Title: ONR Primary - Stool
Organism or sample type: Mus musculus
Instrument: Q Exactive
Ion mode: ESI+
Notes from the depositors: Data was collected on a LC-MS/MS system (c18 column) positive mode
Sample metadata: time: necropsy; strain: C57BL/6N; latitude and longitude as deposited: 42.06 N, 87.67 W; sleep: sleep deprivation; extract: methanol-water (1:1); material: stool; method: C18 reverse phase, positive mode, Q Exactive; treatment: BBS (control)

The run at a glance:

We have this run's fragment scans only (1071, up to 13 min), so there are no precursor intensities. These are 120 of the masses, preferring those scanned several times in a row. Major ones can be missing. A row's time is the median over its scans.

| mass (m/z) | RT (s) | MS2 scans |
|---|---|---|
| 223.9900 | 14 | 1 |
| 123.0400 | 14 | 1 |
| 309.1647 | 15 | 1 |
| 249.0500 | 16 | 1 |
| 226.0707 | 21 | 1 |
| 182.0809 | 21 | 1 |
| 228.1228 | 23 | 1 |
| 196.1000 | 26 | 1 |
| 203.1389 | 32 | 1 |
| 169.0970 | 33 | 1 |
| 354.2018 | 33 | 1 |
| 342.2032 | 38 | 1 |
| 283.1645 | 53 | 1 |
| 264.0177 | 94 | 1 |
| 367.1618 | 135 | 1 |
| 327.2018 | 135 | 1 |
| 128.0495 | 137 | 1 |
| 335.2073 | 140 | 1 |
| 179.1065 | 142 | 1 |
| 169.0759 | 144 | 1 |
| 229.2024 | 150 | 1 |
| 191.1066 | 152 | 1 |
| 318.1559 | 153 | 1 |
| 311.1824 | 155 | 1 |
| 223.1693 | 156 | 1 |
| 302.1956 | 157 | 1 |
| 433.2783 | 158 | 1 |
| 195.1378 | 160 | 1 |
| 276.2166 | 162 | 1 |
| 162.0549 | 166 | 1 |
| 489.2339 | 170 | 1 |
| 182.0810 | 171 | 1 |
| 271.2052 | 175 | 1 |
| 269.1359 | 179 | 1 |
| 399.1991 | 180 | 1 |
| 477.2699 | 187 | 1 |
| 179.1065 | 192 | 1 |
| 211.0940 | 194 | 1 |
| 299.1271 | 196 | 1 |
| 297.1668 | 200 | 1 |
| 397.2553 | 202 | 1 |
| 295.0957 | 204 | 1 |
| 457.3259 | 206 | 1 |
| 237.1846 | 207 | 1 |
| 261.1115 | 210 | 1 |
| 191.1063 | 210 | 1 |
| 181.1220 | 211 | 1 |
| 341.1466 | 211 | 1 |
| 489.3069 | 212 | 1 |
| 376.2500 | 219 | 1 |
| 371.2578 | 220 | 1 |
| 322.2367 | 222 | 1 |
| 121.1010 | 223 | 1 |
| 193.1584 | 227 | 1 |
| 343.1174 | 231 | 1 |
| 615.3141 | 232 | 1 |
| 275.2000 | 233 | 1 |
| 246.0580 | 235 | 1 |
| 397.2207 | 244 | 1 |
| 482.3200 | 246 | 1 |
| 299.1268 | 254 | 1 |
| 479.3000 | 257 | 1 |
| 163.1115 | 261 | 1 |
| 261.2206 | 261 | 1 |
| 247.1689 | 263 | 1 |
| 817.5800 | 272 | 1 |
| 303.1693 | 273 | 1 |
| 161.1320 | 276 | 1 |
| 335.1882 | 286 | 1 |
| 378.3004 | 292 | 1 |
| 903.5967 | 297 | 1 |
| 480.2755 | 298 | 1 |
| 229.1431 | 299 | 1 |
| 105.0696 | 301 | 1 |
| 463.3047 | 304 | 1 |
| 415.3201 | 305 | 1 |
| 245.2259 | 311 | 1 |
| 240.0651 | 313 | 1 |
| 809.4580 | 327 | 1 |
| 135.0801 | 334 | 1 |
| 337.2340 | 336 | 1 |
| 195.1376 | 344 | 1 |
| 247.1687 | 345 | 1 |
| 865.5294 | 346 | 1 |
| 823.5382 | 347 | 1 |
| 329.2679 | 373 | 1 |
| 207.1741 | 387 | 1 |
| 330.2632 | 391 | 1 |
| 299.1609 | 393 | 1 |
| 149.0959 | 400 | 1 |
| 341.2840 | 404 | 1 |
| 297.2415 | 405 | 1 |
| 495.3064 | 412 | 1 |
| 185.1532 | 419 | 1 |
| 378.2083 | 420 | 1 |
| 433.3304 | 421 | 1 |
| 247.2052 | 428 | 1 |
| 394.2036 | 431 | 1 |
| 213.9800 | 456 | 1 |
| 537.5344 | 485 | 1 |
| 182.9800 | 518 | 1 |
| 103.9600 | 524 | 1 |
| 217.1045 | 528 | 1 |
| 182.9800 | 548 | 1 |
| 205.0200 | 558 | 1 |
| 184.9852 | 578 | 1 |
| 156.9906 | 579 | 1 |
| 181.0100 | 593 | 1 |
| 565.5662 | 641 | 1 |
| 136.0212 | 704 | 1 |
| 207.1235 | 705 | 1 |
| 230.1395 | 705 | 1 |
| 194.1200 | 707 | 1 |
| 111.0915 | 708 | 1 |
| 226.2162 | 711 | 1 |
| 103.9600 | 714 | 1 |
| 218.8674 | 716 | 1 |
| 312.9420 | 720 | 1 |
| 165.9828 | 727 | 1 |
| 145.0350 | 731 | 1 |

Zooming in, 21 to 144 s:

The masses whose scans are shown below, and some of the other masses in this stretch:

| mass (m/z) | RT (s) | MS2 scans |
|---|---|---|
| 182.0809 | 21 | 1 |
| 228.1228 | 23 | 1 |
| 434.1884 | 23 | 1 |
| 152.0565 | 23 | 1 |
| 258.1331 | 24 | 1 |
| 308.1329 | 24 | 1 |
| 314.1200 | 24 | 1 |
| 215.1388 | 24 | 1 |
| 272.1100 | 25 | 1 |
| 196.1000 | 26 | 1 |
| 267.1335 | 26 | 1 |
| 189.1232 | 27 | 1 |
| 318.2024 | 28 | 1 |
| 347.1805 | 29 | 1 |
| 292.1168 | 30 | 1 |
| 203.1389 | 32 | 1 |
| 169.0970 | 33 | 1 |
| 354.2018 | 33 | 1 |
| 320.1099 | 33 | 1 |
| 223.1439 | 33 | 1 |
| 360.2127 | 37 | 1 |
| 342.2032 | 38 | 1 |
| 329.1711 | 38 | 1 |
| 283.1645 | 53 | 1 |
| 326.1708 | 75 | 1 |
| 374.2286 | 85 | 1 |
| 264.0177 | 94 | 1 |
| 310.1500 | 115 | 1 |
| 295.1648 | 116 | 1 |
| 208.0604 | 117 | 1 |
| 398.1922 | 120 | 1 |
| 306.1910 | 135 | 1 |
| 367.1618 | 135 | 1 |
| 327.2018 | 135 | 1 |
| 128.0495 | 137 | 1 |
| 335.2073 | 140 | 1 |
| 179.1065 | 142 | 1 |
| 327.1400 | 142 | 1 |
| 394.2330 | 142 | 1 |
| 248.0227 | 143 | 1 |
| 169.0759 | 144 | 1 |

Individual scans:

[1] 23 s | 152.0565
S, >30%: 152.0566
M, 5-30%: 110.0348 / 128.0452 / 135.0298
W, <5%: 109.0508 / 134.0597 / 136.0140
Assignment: [M+H]+, C5H5N5O, Nc1nc(=O)c2[nH]cnc2[nH]1, guanine [level 2]. (Organoheterocyclic compounds / Imidazopyrimidines).
Fragment ions: 109.0508 C4H5N4+ (loss of HNCO); 110.0348 C4H4N3O+ (loss of CH2N2); 135.0298 C5H3N4O+ (loss of NH3); 152.0566 precursor

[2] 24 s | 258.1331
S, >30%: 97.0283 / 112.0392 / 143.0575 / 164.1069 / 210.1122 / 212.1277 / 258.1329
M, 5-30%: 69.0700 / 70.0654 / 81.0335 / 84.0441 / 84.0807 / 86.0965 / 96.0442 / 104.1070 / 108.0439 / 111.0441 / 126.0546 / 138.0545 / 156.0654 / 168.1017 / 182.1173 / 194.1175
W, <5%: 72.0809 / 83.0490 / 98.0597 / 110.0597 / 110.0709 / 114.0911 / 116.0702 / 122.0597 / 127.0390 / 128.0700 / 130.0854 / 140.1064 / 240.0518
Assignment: Ion formula C12H20NO5+; adduct and structure open. Likely class: Carboxylic acids and derivatives.
Fragment ions: 69.0700 C5H9+; 70.0654 C4H8N+; 72.0809 C4H10N+; 81.0335 C5H5O+; 83.0490 C5H7O+; 84.0441 C4H6NO+; 84.0807 C5H10N+; 86.0965 C5H12N+; 96.0442 C5H6NO+; 97.0283 C5H5O2+; 98.0597 C5H8NO+; 104.1070 C5H14NO+; 108.0439 C6H6NO+; 110.0597 C6H8NO+; 111.0441 C6H7O2+; 112.0392 C5H6NO2+; 116.0702 C5H10NO2+; 122.0597 C7H8NO+; 126.0546 C6H8NO2+; 127.0390 C6H7O3+; 128.0700 C6H10NO2+; 130.0854 C6H12NO2+; 138.0545 C7H8NO2+; 140.1064 C8H14NO+; 156.0654 C7H10NO3+; 164.1069 C10H14NO+ (loss of C2H6O4); 168.1017 C9H14NO2+ (loss of C3H6O3); 182.1173 C10H16NO2+ (loss of C2H4O3); 194.1175 C11H16NO2+ (loss of CH2O2 + H2O); 210.1122 C11H16NO3+ (loss of CH4O2); 212.1277 C11H18NO3+ (loss of CH2O2); 258.1329 precursor

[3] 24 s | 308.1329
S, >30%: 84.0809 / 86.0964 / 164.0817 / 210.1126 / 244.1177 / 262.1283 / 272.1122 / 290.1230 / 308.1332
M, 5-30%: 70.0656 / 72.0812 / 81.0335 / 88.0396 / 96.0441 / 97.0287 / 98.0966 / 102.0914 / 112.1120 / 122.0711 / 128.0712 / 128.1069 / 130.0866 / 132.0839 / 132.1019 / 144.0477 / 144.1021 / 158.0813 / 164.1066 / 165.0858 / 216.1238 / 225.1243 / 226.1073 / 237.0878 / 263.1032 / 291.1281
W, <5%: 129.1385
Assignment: Likely formula C12H21NO8 ([M+H]+, ion C12H22NO8+). Likely class: Carboxylic acids and derivatives.
Fragment ions: 70.0656 C4H8N+; 72.0812 C4H10N+; 81.0335 C5H5O+; 84.0809 C5H10N+; 86.0964 C5H12N+; 88.0396 C3H6NO2+; 96.0441 C5H6NO+; 97.0287 C5H5O2+; 98.0966 C6H12N+; 102.0914 C5H12NO+; 112.1120 C7H14N+; 128.0712 C6H10NO2+; 128.1069 C7H14NO+; 130.0866 C6H12NO2+; 132.1019 C6H14NO2+; 144.1021 C7H14NO2+; 158.0813 C7H12NO3+; 164.1066 C10H14NO+; 210.1126 C11H16NO3+; 226.1073 C11H16NO4+; 244.1177 C11H18NO5+ (loss of CH2O2 + H2O); 262.1283 C11H20NO6+ (loss of CH2O2); 272.1122 C12H18NO6+ (loss of 2 H2O); 290.1230 C12H20NO7+ (loss of H2O); 308.1332 precursor
Possible structures for C12H21NO8 [M+H]+ (probability): CC(C)CC(NC(=O)C1OC(O)C(O)C(O)C1O)C(=O)O (in silico) 0.14; CCC(C)C(NC(=O)C1OC(O)C(O)C(O)C1O)C(=O)O (in silico) 0.03; other 0.83

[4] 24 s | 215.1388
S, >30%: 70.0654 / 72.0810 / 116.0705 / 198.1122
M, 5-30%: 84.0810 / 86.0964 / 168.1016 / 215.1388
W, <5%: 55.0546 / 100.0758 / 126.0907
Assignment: Tentative: Valylproline (C10H18N2O3, [M+H]+), CC(C)C(N)C(=O)N1CCCC1C(=O)O, or a close isomer. Belongs to Carboxylic acids and derivatives.
Fragment ions: 55.0546 C4H7+; 70.0654 C4H8N+; 72.0810 C4H10N+; 84.0810 C5H10N+; 86.0964 C5H12N+; 116.0705 C5H10NO2+ (loss of C5H9NO); 215.1388 precursor

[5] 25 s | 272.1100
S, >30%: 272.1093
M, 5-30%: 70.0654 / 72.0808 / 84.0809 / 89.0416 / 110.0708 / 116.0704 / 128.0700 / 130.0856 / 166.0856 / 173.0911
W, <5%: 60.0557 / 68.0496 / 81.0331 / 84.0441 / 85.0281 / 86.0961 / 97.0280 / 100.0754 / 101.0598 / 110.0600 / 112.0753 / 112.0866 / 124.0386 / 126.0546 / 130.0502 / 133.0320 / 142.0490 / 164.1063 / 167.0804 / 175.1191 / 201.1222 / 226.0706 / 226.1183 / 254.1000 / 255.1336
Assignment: Ion formula C10H19NNaO6+; adduct and structure open. Another ion of the same compound would help confirm this.
Fragment ions: 68.0496 C4H6N+; 70.0654 C4H8N+; 72.0808 C4H10N+; 81.0331 C5H5O+; 84.0441 C4H6NO+; 84.0809 C5H10N+; 85.0281 C4H5O2+; 86.0961 C5H12N+; 97.0280 C5H5O2+; 100.0754 C5H10NO+; 101.0598 C5H9O2+; 110.0600 C6H8NO+; 116.0704 C5H10NO2+; 124.0386 C6H6NO2+; 126.0546 C6H8NO2+; 128.0700 C6H10NO2+; 130.0502 C5H8NO3+; 130.0856 C6H12NO2+; 142.0490 C6H8NO3+; 166.0856 C9H12NO2+; 254.1000 C10H17NNaO5+ (loss of H2O); 272.1093 precursor

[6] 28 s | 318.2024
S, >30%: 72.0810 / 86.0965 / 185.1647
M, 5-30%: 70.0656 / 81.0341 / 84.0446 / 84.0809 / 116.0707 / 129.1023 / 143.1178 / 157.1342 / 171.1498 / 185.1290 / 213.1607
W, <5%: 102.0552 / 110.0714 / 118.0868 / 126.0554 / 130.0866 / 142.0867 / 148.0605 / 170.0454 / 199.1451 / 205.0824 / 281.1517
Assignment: Likely formula C14H27N3O5 ([M+H]+, ion C14H28N3O5+).
Fragment ions: 70.0656 C4H8N+; 72.0810 C4H10N+; 81.0341 C5H5O+; 84.0446 C4H6NO+; 84.0809 C5H10N+; 86.0965 C5H12N+; 110.0714 C5H8N3+; 116.0707 C5H10NO2+; 129.1023 C6H13N2O+; 143.1178 C7H15N2O+; 157.1342 C8H17N2O+; 171.1498 C9H19N2O+; 185.1290 C9H17N2O2+; 185.1647 C10H21N2O+

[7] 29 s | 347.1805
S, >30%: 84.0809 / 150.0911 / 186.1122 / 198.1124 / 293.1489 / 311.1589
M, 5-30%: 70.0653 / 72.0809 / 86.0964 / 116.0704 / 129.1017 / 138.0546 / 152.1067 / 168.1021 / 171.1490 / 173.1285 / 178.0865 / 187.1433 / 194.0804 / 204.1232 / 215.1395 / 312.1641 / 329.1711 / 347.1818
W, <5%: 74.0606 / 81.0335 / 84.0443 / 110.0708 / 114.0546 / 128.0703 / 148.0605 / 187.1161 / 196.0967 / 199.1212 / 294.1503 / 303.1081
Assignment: Likely formula C15H26N2O7 ([M+H]+, ion C15H27N2O7+). Likely class: Carboxylic acids and derivatives.
Fragment ions: 70.0653 C4H8N+; 72.0809 C4H10N+; 81.0335 C5H5O+; 84.0443 C4H6NO+; 84.0809 C5H10N+; 86.0964 C5H12N+; 114.0546 C5H8NO2+; 116.0704 C5H10NO2+; 128.0703 C6H10NO2+; 129.1017 C6H13N2O+; 138.0546 C7H8NO2+; 150.0911 C9H12NO+; 152.1067 C9H14NO+; 168.1021 C9H14NO2+; 171.1490 C9H19N2O+; 173.1285 C8H17N2O2+; 178.0865 C10H12NO2+; 186.1122 C9H16NO3+; 187.1433 C9H19N2O2+; 196.0967 C10H14NO3+; 198.1124 C10H16NO3+; 204.1232 C9H18NO4+; 215.1395 C10H19N2O3+; 293.1489 C15H21N2O4+ (loss of 3 H2O); 311.1589 C15H23N2O5+ (loss of 2 H2O); 329.1711 C15H25N2O6+ (loss of H2O); 347.1818 precursor

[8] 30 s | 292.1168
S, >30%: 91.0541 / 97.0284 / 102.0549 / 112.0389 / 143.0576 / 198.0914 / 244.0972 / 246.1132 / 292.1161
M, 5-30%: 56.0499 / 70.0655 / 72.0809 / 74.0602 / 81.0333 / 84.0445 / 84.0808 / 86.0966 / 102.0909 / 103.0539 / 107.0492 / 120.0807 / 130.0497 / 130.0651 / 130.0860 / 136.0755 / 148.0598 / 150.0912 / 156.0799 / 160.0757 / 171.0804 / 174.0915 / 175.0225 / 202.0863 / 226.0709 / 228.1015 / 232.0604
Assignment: Best ion formula, uncertain: C15H18NO5+.
Fragment ions: 56.0499 C3H6N+; 70.0655 C4H8N+; 72.0809 C4H10N+; 74.0602 C3H8NO+; 81.0333 C5H5O+; 84.0445 C4H6NO+; 84.0808 C5H10N+; 86.0966 C5H12N+; 91.0541 C7H7+; 97.0284 C5H5O2+; 102.0549 C4H8NO2+; 102.0909 C5H12NO+; 103.0539 C8H7+; 107.0492 C7H7O+; 112.0389 C5H6NO2+; 120.0807 C8H10N+; 130.0497 C5H8NO3+; 130.0651 C9H8N+; 130.0860 C6H12NO2+; 136.0755 C8H10NO+; 148.0598 C5H10NO4+; 150.0912 C9H12NO+; 156.0799 C11H10N+; 160.0757 C10H10NO+; 171.0804 C12H11O+; 174.0915 C11H12NO+; 198.0914 C13H12NO+ (loss of C2H6O4); 202.0863 C12H12NO2+ (loss of C3H6O3); 226.0709 C10H12NO5+ (loss of C5H6); 228.1015 C14H14NO2+ (loss of CH2O2 + H2O); 232.0604 C12H10NO4+ (loss of C3H8O); 244.0972 C14H14NO3+ (loss of CH4O2); 246.1132 C14H16NO3+ (loss of CH2O2); 292.1161 precursor

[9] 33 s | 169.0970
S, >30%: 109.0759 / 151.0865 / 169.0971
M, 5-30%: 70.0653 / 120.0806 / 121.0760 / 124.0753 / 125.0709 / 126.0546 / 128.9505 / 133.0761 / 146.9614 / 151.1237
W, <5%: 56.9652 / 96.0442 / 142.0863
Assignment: Likely formula C8H12N2O2 ([M+H]+, ion C8H13N2O2+).
Fragment ions: 70.0653 C4H8N+ (loss of C4H5NO2); 109.0759 C6H9N2+ (loss of C2H4O2); 121.0760 C7H9N2+ (loss of CH4O2); 124.0753 C7H10NO+ (loss of CH3NO); 125.0709 C6H9N2O+ (loss of C2H4O); 126.0546 C6H8NO2+ (loss of C2H5N); 133.0761 C8H9N2+ (loss of 2 H2O); 151.0865 C8H11N2O+ (loss of H2O); 169.0971 precursor

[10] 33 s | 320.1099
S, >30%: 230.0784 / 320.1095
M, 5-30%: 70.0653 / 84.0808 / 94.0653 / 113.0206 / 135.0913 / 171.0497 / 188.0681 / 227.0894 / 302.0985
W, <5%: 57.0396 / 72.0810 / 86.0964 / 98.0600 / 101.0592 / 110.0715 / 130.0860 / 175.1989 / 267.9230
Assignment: Likely formula C14H19NO6 ([M+Na]+, ion C14H19NNaO6+). Likely class: Carboxylic acids and derivatives.
Fragment ions: 70.0653 C4H8N+; 72.0810 C4H10N+; 84.0808 C5H10N+; 86.0964 C5H12N+; 94.0653 C6H8N+; 98.0600 C5H8NO+; 101.0592 C5H9O2+; 113.0206 C3H6NaO3+; 130.0860 C6H12NO2+; 188.0681 C9H11NNaO2+; 227.0894 C9H16NaO5+ (loss of C5H3NO); 230.0784 C11H13NNaO3+ (loss of C3H6O3); 302.0985 C14H17NNaO5+ (loss of H2O); 320.1095 precursor
Possible structures for C14H19NO6 [M+Na]+ (probability): O=C(O)C(Cc1ccccc1)NC1OC(CO)C(O)C1O 0.07; O=C(O)C(Cc1ccccc1)NCC(=O)C(O)C(O)CO 0.06; O=CC(NC(Cc1ccccc1)C(=O)O)C(O)C(O)CO (in silico) 0.05; other 0.82

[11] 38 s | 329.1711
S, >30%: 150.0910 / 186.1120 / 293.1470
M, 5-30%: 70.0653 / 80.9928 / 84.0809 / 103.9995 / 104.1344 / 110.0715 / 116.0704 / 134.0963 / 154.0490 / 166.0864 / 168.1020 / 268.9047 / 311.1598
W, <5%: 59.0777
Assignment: Likely formula C15H24N2O6 ([M+H]+, ion C15H25N2O6+).
Fragment ions: 70.0653 C4H8N+; 84.0809 C5H10N+; 116.0704 C5H10NO2+; 134.0963 C9H12N+; 150.0910 C9H12NO+; 154.0490 C7H8NO3+; 166.0864 C9H12NO2+; 168.1020 C9H14NO2+; 186.1120 C9H16NO3+; 311.1598 C15H23N2O5+ (loss of H2O)

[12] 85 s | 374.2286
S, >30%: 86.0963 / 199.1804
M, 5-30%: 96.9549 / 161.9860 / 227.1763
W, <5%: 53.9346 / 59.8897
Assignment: Likely formula C17H31N3O6 ([M+H]+, ion C17H32N3O6+).
Fragment ions: 86.0963 C5H12N+; 199.1804 C11H23N2O+
Possible structures for C17H31N3O6 [M+H]+ (probability): Ile-Ile-Glu, CCC(C)C(N)C(=O)NC(C(=O)NC(CCC(=O)O)C(=O)O)C(C)CC 0.06; Leu-Leu-Glu, CC(C)CC(N)C(=O)NC(CC(C)C)C(=O)NC(CCC(=O)O)C(=O)O 0.06; Ile-Leu-Glu, CCC(C)C(N)C(=O)NC(CC(C)C)C(=O)NC(CCC(=O)O)C(=O)O 0.05; other 0.83

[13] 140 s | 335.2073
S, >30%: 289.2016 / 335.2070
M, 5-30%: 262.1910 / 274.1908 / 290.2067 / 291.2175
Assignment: Best formula C17H26N4O3 as [M+H]+; not identified further.
Fragment ions: 262.1910 C15H24N3O+ (loss of C2H3NO2); 274.1908 C16H24N3O+ (loss of CH3NO2); 289.2016 C16H25N4O+ (loss of CH2O2); 291.2175 C16H27N4O+ (loss of CO2); 335.2070 precursor

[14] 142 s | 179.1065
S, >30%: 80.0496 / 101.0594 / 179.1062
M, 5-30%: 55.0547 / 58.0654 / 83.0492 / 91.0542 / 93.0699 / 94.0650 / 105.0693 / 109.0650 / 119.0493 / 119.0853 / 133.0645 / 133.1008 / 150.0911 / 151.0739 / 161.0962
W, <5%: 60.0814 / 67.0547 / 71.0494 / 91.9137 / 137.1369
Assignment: Likely formula C11H14O2 ([M+H]+, ion C11H15O2+).
Fragment ions: 55.0547 C4H7+; 67.0547 C5H7+; 71.0494 C4H7O+; 83.0492 C5H7O+ (loss of C6H8O); 91.0542 C7H7+ (loss of C4H8O2); 93.0699 C7H9+ (loss of C4H6O2); 101.0594 C5H9O2+ (loss of C6H6); 105.0693 C8H9+ (loss of C3H6O2); 109.0650 C7H9O+ (loss of C4H6O); 119.0493 C8H7O+ (loss of C3H8O); 119.0853 C9H11+ (loss of C2H4O2); 133.0645 C9H9O+ (loss of C2H6O); 133.1008 C10H13+ (loss of CH2O2); 161.0962 C11H13O+ (loss of H2O); 179.1062 precursor

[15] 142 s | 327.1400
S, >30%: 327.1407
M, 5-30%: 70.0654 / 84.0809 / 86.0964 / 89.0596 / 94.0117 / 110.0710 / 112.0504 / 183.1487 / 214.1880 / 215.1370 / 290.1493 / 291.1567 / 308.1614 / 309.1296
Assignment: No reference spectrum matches. No formula scored well. Losses from the precursor: H2O to 309.1296. Low-mass fragments fit 112.0504 C4H6N3O+, 110.0710 C5H8N3+, 89.0596 C4H9O2+, 86.0964 C5H12N+, 84.0809 C5H10N+, 70.0654 C4H8N+. Possible markers: 110.0710 (histidine immonium), 89.0596 (polyethylene glycol unit), 86.0964 (leucine or isoleucine immonium).

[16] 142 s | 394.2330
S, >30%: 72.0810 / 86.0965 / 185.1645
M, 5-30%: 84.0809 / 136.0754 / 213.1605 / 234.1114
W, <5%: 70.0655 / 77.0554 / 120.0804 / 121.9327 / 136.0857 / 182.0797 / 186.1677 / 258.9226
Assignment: Tentatively Leu-Val-Tyr, CC(C)CC(N)C(=O)NC(C(=O)NC(Cc1ccc(O)cc1)C(=O)O)C(C)C or a related isomer (C20H31N3O5, [M+H]+). Likely class: Polypeptides.
Fragment ions: 72.0810 C4H10N+; 84.0809 C5H10N+; 86.0965 C5H12N+; 120.0804 C8H10N+; 136.0754 C8H10NO+; 185.1645 C10H21N2O+; 234.1114 C13H16NO3+
Possible structures for C20H31N3O5 [M+H]+ (probability): Leu-Val-Tyr, CC(C)CC(N)C(=O)NC(C(=O)NC(Cc1ccc(O)cc1)C(=O)O)C(C)C 0.41; Ile-Val-Tyr, CCC(C)C(N)C(=O)NC(C(=O)NC(Cc1ccc(O)cc1)C(=O)O)C(C)C 0.12; other 0.47

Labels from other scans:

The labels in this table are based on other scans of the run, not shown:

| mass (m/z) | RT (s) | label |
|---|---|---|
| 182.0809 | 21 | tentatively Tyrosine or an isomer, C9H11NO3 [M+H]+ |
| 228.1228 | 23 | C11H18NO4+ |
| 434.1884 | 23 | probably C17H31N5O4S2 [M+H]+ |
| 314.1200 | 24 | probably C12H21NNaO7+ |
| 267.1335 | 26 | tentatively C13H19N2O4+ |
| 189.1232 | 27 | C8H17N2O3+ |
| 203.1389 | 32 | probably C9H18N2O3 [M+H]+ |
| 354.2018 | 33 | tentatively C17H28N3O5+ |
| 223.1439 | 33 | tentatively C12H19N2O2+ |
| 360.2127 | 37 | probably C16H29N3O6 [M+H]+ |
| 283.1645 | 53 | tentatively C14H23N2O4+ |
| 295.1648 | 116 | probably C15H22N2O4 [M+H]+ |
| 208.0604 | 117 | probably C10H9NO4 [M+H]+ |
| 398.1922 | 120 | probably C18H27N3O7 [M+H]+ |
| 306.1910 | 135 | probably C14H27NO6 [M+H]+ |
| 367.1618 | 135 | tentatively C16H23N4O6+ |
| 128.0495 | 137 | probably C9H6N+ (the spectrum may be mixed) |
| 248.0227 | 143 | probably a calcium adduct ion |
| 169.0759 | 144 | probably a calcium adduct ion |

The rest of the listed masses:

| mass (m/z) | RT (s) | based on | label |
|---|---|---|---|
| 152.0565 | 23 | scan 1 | putatively guanine, C5H5N5O [M+H]+ |
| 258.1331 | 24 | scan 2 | C12H20NO5+ |
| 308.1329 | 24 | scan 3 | probably C12H21NO8 [M+H]+ |
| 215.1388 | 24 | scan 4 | tentatively Valylproline or an isomer, C10H18N2O3 [M+H]+ |
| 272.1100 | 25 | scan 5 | probably C10H19NNaO6+ |
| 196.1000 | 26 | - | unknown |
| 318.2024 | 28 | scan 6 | probably C14H27N3O5 [M+H]+ |
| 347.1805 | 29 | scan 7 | probably C15H26N2O7 [M+H]+ |
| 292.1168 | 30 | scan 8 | tentatively C15H18NO5+ |
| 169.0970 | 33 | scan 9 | probably C8H12N2O2 [M+H]+ |
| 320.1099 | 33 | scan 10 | probably C14H19NO6 [M+Na]+ |
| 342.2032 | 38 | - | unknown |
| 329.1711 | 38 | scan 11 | probably C15H24N2O6 [M+H]+ |
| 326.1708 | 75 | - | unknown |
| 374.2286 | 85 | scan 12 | probably C17H31N3O6 [M+H]+ |
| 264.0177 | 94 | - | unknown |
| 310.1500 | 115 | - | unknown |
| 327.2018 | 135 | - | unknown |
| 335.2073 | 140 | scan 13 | probably C17H26N4O3 [M+H]+ |
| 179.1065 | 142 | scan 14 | probably C11H14O2 [M+H]+ |
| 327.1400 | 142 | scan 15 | unknown |
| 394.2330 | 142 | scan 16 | tentatively Leu-Val-Tyr or an isomer, C20H31N3O5 [M+H]+ |